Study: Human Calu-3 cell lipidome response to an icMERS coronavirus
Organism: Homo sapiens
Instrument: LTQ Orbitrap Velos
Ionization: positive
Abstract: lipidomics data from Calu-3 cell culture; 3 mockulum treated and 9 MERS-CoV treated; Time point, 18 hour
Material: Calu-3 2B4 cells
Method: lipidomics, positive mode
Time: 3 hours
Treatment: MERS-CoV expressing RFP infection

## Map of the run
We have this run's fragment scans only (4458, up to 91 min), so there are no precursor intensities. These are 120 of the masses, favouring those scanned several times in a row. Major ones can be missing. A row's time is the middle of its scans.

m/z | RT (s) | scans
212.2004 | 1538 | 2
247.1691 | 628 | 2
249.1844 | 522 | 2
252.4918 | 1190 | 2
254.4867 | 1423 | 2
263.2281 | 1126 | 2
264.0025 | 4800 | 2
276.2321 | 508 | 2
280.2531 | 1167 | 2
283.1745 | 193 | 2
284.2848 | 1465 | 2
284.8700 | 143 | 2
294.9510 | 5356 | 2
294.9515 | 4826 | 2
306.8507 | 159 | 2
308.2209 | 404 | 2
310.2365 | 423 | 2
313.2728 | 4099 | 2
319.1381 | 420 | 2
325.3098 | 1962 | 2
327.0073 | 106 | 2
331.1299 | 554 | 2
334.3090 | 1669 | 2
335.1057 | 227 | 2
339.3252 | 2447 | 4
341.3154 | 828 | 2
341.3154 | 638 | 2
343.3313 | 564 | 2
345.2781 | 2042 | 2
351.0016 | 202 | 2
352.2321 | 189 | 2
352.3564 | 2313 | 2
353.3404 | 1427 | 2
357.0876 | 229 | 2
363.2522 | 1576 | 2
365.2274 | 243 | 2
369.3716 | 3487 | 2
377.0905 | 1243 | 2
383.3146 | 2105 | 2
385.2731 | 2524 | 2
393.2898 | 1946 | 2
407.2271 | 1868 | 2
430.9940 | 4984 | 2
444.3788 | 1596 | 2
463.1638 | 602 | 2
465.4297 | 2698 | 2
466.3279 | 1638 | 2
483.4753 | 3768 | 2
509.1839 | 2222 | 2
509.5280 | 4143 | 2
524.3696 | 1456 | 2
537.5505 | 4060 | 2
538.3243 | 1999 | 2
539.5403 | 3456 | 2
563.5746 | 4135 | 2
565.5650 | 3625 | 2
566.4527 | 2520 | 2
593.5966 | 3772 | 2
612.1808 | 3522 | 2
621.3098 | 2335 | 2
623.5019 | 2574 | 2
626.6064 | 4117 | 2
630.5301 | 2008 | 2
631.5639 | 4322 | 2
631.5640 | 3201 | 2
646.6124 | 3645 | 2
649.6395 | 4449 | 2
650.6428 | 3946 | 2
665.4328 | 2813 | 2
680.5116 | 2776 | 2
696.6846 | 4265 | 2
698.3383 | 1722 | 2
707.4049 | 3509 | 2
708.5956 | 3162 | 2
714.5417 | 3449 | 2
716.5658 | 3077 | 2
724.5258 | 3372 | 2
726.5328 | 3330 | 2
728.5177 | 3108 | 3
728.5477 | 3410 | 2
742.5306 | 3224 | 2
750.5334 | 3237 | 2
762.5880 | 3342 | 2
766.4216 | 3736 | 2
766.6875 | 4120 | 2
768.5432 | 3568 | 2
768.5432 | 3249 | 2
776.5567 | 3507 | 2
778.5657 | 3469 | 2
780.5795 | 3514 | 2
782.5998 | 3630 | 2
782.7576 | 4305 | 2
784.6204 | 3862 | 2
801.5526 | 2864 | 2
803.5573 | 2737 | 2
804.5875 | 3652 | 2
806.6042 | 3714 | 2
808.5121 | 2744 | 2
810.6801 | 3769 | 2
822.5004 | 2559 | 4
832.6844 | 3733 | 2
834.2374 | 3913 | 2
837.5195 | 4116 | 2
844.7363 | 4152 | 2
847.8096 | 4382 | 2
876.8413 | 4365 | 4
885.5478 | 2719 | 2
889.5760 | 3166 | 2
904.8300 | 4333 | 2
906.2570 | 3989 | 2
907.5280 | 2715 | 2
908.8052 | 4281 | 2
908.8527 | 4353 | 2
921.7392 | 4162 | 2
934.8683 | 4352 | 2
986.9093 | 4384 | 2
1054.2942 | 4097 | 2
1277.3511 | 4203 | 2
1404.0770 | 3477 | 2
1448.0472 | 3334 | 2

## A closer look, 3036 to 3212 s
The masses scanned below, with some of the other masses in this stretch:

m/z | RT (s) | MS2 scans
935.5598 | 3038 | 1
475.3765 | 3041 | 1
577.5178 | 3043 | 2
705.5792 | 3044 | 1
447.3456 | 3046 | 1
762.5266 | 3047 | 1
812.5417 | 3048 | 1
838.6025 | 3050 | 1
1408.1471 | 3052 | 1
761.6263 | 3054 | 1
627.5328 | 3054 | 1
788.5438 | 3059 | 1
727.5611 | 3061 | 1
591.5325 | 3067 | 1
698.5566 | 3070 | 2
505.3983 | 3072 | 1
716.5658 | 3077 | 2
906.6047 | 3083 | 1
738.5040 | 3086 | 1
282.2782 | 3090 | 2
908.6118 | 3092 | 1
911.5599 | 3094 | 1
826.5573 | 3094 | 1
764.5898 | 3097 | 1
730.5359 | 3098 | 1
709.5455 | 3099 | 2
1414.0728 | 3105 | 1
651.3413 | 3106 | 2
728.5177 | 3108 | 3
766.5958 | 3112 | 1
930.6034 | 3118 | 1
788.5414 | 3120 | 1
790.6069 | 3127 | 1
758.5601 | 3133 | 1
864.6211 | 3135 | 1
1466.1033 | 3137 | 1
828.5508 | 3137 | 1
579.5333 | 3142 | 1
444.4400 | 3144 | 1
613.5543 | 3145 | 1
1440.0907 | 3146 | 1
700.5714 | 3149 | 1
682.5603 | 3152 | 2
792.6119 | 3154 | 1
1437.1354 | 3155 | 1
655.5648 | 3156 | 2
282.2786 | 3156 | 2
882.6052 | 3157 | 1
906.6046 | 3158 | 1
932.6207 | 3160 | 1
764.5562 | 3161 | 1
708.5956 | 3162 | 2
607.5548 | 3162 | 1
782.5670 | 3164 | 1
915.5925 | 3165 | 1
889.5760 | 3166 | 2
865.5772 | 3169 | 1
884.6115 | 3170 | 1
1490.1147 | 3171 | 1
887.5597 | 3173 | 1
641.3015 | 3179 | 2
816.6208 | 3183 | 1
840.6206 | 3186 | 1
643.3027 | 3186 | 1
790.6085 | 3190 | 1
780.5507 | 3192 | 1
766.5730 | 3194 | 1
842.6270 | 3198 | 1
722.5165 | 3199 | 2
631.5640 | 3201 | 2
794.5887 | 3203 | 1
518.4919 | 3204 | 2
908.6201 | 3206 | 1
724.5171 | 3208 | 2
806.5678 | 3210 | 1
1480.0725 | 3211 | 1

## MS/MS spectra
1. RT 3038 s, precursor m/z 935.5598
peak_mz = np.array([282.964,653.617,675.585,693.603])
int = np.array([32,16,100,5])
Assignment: Likely the lipid PI 40:5 (C49H85O13P, [M+Na]+). This scan alone may not settle the call. (p = 0.89).
Annotated peaks: 693.603 = C43H81O6+

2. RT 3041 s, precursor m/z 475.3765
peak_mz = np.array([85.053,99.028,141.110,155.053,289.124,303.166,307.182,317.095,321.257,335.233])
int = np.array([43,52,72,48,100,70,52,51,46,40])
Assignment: Tentative composition C30H51O4+. This scan alone may not settle the call. Much of the strong signal is not assigned to this ion.

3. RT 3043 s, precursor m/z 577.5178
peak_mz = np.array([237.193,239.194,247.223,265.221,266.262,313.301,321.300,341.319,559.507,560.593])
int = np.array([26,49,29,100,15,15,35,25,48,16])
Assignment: Tentative composition C37H69O4+.

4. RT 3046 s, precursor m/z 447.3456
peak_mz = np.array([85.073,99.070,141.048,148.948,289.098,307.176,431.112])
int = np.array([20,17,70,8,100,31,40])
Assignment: Tentative composition C28H47O4+. This scan alone may not settle the call. Much of the strong signal is not assigned to this ion.

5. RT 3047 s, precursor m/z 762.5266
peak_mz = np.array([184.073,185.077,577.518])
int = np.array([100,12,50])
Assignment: PS 34:1, C40H76NO10P, [M+H]+; phosphatidylserine by its class-specific fragments.
Annotated peaks: 577.518 = C37H69O4+

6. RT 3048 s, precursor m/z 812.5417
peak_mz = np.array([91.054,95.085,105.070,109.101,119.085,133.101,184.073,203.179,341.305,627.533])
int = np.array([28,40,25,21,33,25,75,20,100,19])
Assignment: Ion C44H79NO10P+, likely [M+H]+ of C44H78NO10P; structure open. (p = 0.99).
Annotated peaks: 91.054 = C7H7+; 95.085 = C7H11+; 105.070 = C8H9+; 109.101 = C8H13+; 119.085 = C9H11+; 133.101 = C10H13+; 184.073 = C5H15NO4P+; 203.179 = C15H23+; 341.305 = C21H41O3+; 627.533 = C41H71O4+

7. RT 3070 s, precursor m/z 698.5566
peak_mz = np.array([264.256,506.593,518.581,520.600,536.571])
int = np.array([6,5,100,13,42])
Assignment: Likely inorganic or metal-containing ion. (p = 0.80)

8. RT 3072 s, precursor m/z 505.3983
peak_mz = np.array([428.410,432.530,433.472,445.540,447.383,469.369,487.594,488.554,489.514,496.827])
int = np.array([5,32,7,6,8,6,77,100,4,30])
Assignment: Composition C30H53N2O4+; not identified further. This scan alone may not settle the call. Much of the strong signal is not assigned to this ion.

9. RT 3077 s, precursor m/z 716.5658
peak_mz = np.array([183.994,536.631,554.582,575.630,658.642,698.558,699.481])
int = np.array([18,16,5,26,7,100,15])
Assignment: Tentatively the lipid HexCer 34:1;O3 (C40H77NO9, [M+H]+). (p = 0.69).
Annotated peaks: 698.558 = C40H76NO8+ (H2O lost)

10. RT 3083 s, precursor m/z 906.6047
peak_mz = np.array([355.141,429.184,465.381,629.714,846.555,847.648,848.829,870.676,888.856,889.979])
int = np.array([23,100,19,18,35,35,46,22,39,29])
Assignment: Tentative composition C47H89NO13P+. This scan alone may not settle the call.

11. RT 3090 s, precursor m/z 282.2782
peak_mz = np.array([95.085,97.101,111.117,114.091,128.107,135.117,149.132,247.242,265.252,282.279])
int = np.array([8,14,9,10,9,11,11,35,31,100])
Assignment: Tentatively the lipid FA 18:1 amide (C18H35NO, [M+H]+). (p = 0.61).
Annotated peaks: 95.085 = C7H11+; 97.101 = C7H13+; 111.117 = C8H15+; 114.091 = C6H12NO+; 128.107 = C7H14NO+; 135.117 = C10H15+; 149.132 = C11H17+; 247.242 = C18H31+ (H2O + NH3 lost); 265.252 = C18H33O+ (NH3 lost); 282.279 = C18H36NO+ (precursor)

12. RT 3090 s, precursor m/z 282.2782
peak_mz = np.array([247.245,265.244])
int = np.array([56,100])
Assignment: Composition C18H36NO+; not identified further. This scan alone may not settle the call. Much of the strong signal is not assigned to this ion.

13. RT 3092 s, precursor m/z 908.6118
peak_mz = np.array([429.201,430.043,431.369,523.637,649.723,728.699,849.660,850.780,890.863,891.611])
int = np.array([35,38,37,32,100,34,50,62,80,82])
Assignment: Tentative composition C47H89NO13P+. What was isolated is the M+2 isotope of that ion.

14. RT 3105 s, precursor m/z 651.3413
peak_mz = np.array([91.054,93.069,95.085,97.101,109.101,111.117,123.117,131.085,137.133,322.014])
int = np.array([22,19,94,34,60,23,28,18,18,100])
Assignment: By mass alone: 137.133 C10H17+, 131.085 C10H11+, 123.117 C9H15+, 111.117 C8H15+, 109.101 C8H13+, 97.101 C7H13+, 95.085 C7H11+, 93.069 C7H9+, 91.054 C7H7+. Possible markers: 91.054 (benzyl or tropylium). Ranked ion formulas (unconfirmed): C40H47N2O6+, score 0.13. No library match.

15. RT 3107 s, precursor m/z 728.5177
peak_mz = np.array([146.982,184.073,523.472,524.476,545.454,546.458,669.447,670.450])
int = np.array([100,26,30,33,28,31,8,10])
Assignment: Ion C38H76NNaO8P+, likely [M+Na]+ of C38H76NO8P; structure open. (p = 0.86).
Annotated peaks: 146.982 = C2H5NaO4P+; 523.472 = C33H63O4+; 669.447 = C35H67NaO8P+ (C3H9N lost)

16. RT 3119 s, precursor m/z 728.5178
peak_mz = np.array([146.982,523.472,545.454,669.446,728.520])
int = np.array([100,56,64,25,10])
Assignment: Ion C38H76NNaO8P+, likely [M+Na]+ of C38H76NO8P; structure open. (p = 0.90).
Annotated peaks: 146.982 = C2H5NaO4P+; 523.472 = C33H63O4+; 669.446 = C35H67NaO8P+ (C3H9N lost); 728.520 = C38H76NNaO8P+ (precursor)

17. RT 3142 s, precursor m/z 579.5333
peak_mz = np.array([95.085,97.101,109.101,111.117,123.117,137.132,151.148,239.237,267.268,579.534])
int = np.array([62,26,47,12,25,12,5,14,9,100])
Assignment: Composition C37H71O4+; not identified further. (p = 1.00).
Annotated peaks: 95.085 = C7H11+; 97.101 = C7H13+; 109.101 = C8H13+; 111.117 = C8H15+; 123.117 = C9H15+; 137.132 = C10H17+; 151.148 = C11H19+; 239.237 = C16H31O+; 267.268 = C18H35O+; 579.534 = C37H71O4+ (precursor)

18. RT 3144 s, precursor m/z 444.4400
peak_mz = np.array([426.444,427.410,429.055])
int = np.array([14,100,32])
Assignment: Tentative composition C27H58NO3+.

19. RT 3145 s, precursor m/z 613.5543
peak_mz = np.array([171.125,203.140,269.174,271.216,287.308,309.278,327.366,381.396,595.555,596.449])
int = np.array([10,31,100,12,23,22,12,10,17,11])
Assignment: Tentative composition C41H73O3+. This scan alone may not settle the call. Much of the strong signal is not assigned to this ion.

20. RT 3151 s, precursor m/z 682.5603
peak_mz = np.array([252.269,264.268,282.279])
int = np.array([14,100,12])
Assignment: Likely the lipid HexCer 34:1;O2 (C40H77NO8, [M+H-H2O]+). (p = 0.81).
Annotated peaks: 252.269 = C17H34N+; 264.268 = C18H34N+; 282.279 = C18H36NO+

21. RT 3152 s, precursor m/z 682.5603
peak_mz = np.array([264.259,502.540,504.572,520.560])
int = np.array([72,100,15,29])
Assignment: Composition C40H76NO7+; not identified further. This scan alone may not settle the call.

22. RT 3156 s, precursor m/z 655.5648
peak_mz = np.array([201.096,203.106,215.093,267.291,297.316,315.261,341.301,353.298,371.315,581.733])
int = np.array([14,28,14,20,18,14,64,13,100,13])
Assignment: Tentative composition C43H75O4+.

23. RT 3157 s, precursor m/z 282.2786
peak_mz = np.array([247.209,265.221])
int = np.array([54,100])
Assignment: Composition C18H36NO+; not identified further. This scan alone may not settle the call. Much of the strong signal is not assigned to this ion.

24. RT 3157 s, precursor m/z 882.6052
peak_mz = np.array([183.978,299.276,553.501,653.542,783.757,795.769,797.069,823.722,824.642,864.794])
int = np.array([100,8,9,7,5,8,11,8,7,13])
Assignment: Tentative composition C45H89NO13P+. Another ion of the same compound would help confirm this.

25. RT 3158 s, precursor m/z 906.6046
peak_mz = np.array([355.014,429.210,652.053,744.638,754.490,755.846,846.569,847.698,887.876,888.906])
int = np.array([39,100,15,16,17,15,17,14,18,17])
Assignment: Tentative composition C47H89NO13P+. This scan alone may not settle the call.

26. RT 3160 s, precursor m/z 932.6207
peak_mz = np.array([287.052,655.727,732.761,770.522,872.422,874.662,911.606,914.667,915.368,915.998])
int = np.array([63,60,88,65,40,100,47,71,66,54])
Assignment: Tentative composition C49H91NO13P+. This scan alone may not settle the call. Much of the strong signal is not assigned to this ion.

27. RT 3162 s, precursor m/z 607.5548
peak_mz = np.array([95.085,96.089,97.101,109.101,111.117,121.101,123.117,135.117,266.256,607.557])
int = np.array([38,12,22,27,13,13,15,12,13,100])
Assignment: Tentative composition C39H73O4+.

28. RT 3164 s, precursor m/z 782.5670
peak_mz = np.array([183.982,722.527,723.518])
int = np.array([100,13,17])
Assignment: Tentative composition C44H81NO8P+. Much of the strong signal is not assigned to this ion.

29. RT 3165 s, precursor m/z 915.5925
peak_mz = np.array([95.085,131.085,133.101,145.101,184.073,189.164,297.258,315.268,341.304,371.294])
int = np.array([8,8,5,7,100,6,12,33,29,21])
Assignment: By mass alone: 145.101 C11H13+, 133.101 C10H13+, 131.085 C10H11+, 95.085 C7H11+. No confident formula. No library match.

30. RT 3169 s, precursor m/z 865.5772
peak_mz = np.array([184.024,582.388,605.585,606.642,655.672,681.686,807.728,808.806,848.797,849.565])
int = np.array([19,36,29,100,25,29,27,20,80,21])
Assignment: Tentative composition C45H86O13P+. Another ion of the same compound would help confirm this. Much of the strong signal is not assigned to this ion.

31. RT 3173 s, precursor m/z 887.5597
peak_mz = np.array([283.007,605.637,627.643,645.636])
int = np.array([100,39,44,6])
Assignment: Ion C45H85NaO13P+, likely [M+Na]+ of C45H85O13P; structure open. This scan alone may not settle the call. (p = 0.75)

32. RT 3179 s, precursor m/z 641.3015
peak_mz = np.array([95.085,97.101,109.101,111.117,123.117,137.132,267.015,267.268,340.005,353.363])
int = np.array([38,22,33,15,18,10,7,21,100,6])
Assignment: By mass alone: 137.132 C10H17+, 123.117 C9H15+, 111.117 C8H15+, 109.101 C8H13+, 97.101 C7H13+, 95.085 C7H11+. No confident formula. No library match.

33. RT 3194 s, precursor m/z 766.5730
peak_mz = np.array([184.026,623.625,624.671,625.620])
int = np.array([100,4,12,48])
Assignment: Tentative composition C44H81NO7P+. This scan alone may not settle the call. Much of the strong signal is not assigned to this ion.

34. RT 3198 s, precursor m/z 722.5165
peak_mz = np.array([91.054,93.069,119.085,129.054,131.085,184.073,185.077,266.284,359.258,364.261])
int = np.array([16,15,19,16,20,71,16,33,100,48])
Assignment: By mass alone: 131.085 C10H11+, 129.054 C6H9O3+, 119.085 C9H11+, 93.069 C7H9+, 91.054 C7H7+. Possible markers: 91.054 (benzyl or tropylium). No confident formula. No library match.

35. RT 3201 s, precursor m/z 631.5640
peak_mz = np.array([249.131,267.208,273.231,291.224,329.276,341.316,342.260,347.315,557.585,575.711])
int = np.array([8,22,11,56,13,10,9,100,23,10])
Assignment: Tentative composition C41H75O4+. This scan alone may not settle the call.

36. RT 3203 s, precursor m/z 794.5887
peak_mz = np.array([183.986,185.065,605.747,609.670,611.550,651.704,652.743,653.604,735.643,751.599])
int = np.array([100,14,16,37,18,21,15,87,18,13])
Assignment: Tentative composition C42H85NO10P+.

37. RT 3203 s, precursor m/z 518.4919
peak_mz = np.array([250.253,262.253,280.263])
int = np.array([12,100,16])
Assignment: Composition C34H64NO2+; not identified further. (p = 1.00).
Annotated peaks: 250.253 = C17H32N+; 262.253 = C18H32N+; 280.263 = C18H34NO+

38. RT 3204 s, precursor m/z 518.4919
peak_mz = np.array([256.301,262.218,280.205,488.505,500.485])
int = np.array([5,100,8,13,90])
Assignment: Composition C34H64NO2+; not identified further. This scan alone may not settle the call.

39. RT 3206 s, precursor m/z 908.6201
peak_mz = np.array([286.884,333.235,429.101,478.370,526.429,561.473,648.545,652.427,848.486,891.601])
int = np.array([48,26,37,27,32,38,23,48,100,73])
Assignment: Tentative composition C47H91NO13P+. This scan alone may not settle the call.

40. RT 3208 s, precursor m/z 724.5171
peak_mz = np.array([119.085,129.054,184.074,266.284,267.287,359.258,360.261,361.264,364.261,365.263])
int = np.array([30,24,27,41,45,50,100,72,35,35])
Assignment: Tentative composition C41H73NO7P+. What was isolated is the M+2 isotope of that ion. (p = 0.89)

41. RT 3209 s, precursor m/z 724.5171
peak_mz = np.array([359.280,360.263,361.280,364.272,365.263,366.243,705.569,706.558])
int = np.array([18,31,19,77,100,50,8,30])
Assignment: Tentative composition C41H73NO7P+. What was isolated is the M+2 isotope of that ion.

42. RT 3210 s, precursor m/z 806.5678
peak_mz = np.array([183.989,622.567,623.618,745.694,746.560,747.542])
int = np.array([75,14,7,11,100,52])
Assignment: Tentative composition C46H81NO8P+.

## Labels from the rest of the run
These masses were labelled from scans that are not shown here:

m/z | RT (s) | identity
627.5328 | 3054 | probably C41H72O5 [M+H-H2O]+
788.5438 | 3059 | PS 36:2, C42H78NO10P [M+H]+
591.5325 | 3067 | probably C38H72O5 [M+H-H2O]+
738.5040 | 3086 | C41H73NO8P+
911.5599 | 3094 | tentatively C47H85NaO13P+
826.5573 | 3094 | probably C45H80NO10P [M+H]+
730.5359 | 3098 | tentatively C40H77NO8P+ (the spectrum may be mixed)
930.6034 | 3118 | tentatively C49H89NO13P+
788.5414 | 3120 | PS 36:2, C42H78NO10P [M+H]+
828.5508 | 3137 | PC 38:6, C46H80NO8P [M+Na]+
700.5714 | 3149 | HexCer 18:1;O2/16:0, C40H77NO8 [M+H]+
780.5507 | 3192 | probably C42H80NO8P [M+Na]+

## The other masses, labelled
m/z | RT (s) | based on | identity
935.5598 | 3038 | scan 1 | likely PI 40:5, C49H85O13P [M+Na]+
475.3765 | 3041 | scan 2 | tentatively C30H51O4+ (the spectrum may be mixed)
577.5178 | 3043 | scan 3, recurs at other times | tentatively C37H69O4+ (perhaps background, or a peak's tail)
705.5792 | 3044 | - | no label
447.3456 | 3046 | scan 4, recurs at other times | tentatively C28H47O4+ (the spectrum may be mixed) (perhaps background, or a peak's tail)
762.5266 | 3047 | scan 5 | PS 34:1, C40H76NO10P [M+H]+
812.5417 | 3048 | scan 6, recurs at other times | probably C44H78NO10P [M+H]+ (perhaps background, or a peak's tail)
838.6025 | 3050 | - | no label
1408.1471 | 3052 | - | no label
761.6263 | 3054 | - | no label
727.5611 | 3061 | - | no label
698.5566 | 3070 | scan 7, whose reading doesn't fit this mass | no label
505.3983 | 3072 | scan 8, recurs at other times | probably C30H53N2O4+ (the spectrum may be mixed) (perhaps background, or a peak's tail)
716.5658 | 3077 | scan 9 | tentatively HexCer 34:1;O3, C40H77NO9 [M+H]+
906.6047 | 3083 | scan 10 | tentatively C47H89NO13P+
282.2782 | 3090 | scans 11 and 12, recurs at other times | tentatively FA 18:1 amide, C18H35NO [M+H]+, usually a lab contaminant (perhaps background, or a peak's tail)
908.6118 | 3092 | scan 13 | perhaps an isotope peak of C47H89NO13P+
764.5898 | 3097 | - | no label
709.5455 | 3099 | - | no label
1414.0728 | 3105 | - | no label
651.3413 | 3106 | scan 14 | no label
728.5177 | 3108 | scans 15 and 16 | probably C38H76NO8P [M+Na]+
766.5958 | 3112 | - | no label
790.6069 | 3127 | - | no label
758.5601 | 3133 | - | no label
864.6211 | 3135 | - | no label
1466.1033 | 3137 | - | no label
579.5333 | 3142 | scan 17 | C37H71O4+
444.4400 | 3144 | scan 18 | tentatively C27H58NO3+
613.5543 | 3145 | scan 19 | tentatively C41H73O3+ (the spectrum may be mixed)
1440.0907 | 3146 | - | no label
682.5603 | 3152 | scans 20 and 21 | likely HexCer 34:1;O2, C40H77NO8 [M+H-H2O]+
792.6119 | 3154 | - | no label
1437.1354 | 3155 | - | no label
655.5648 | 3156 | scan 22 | tentatively C43H75O4+
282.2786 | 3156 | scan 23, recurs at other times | probably C18H36NO+ (the spectrum may be mixed) (perhaps background, or a peak's tail)
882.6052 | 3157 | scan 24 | tentatively C45H89NO13P+
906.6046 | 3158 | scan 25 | tentatively C47H89NO13P+
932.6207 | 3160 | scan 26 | tentatively C49H91NO13P+ (the spectrum may be mixed)
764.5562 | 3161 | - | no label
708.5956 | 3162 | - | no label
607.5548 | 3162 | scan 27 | perhaps an isotope peak of C39H73O4+
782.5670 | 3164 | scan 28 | tentatively C44H81NO8P+ (the spectrum may be mixed)
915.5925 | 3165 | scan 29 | no label
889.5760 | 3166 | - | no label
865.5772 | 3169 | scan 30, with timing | probably [M+H]+ of the molecule that gives 887.5597 (C45H85O13P)
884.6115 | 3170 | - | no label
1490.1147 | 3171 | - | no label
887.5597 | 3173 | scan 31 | probably C45H85O13P [M+Na]+
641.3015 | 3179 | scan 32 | no label
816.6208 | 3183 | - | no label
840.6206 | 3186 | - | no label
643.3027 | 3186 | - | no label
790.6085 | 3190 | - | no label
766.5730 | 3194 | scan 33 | tentatively C44H81NO7P+ (the spectrum may be mixed)
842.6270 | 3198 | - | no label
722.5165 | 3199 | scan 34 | no label
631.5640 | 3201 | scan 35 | tentatively C41H75O4+
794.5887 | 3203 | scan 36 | tentatively C42H85NO10P+
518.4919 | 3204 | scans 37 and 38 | C34H64NO2+
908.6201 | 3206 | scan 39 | tentatively C47H91NO13P+
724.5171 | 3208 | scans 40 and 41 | perhaps an isotope peak of C41H73NO7P+
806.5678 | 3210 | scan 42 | tentatively C46H81NO8P+
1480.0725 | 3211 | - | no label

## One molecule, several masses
- At 3173 s, 2 masses probably come from one molecule, C45H85O13P: 887.5597 [M+Na]+ and 865.5772 [M+H]+.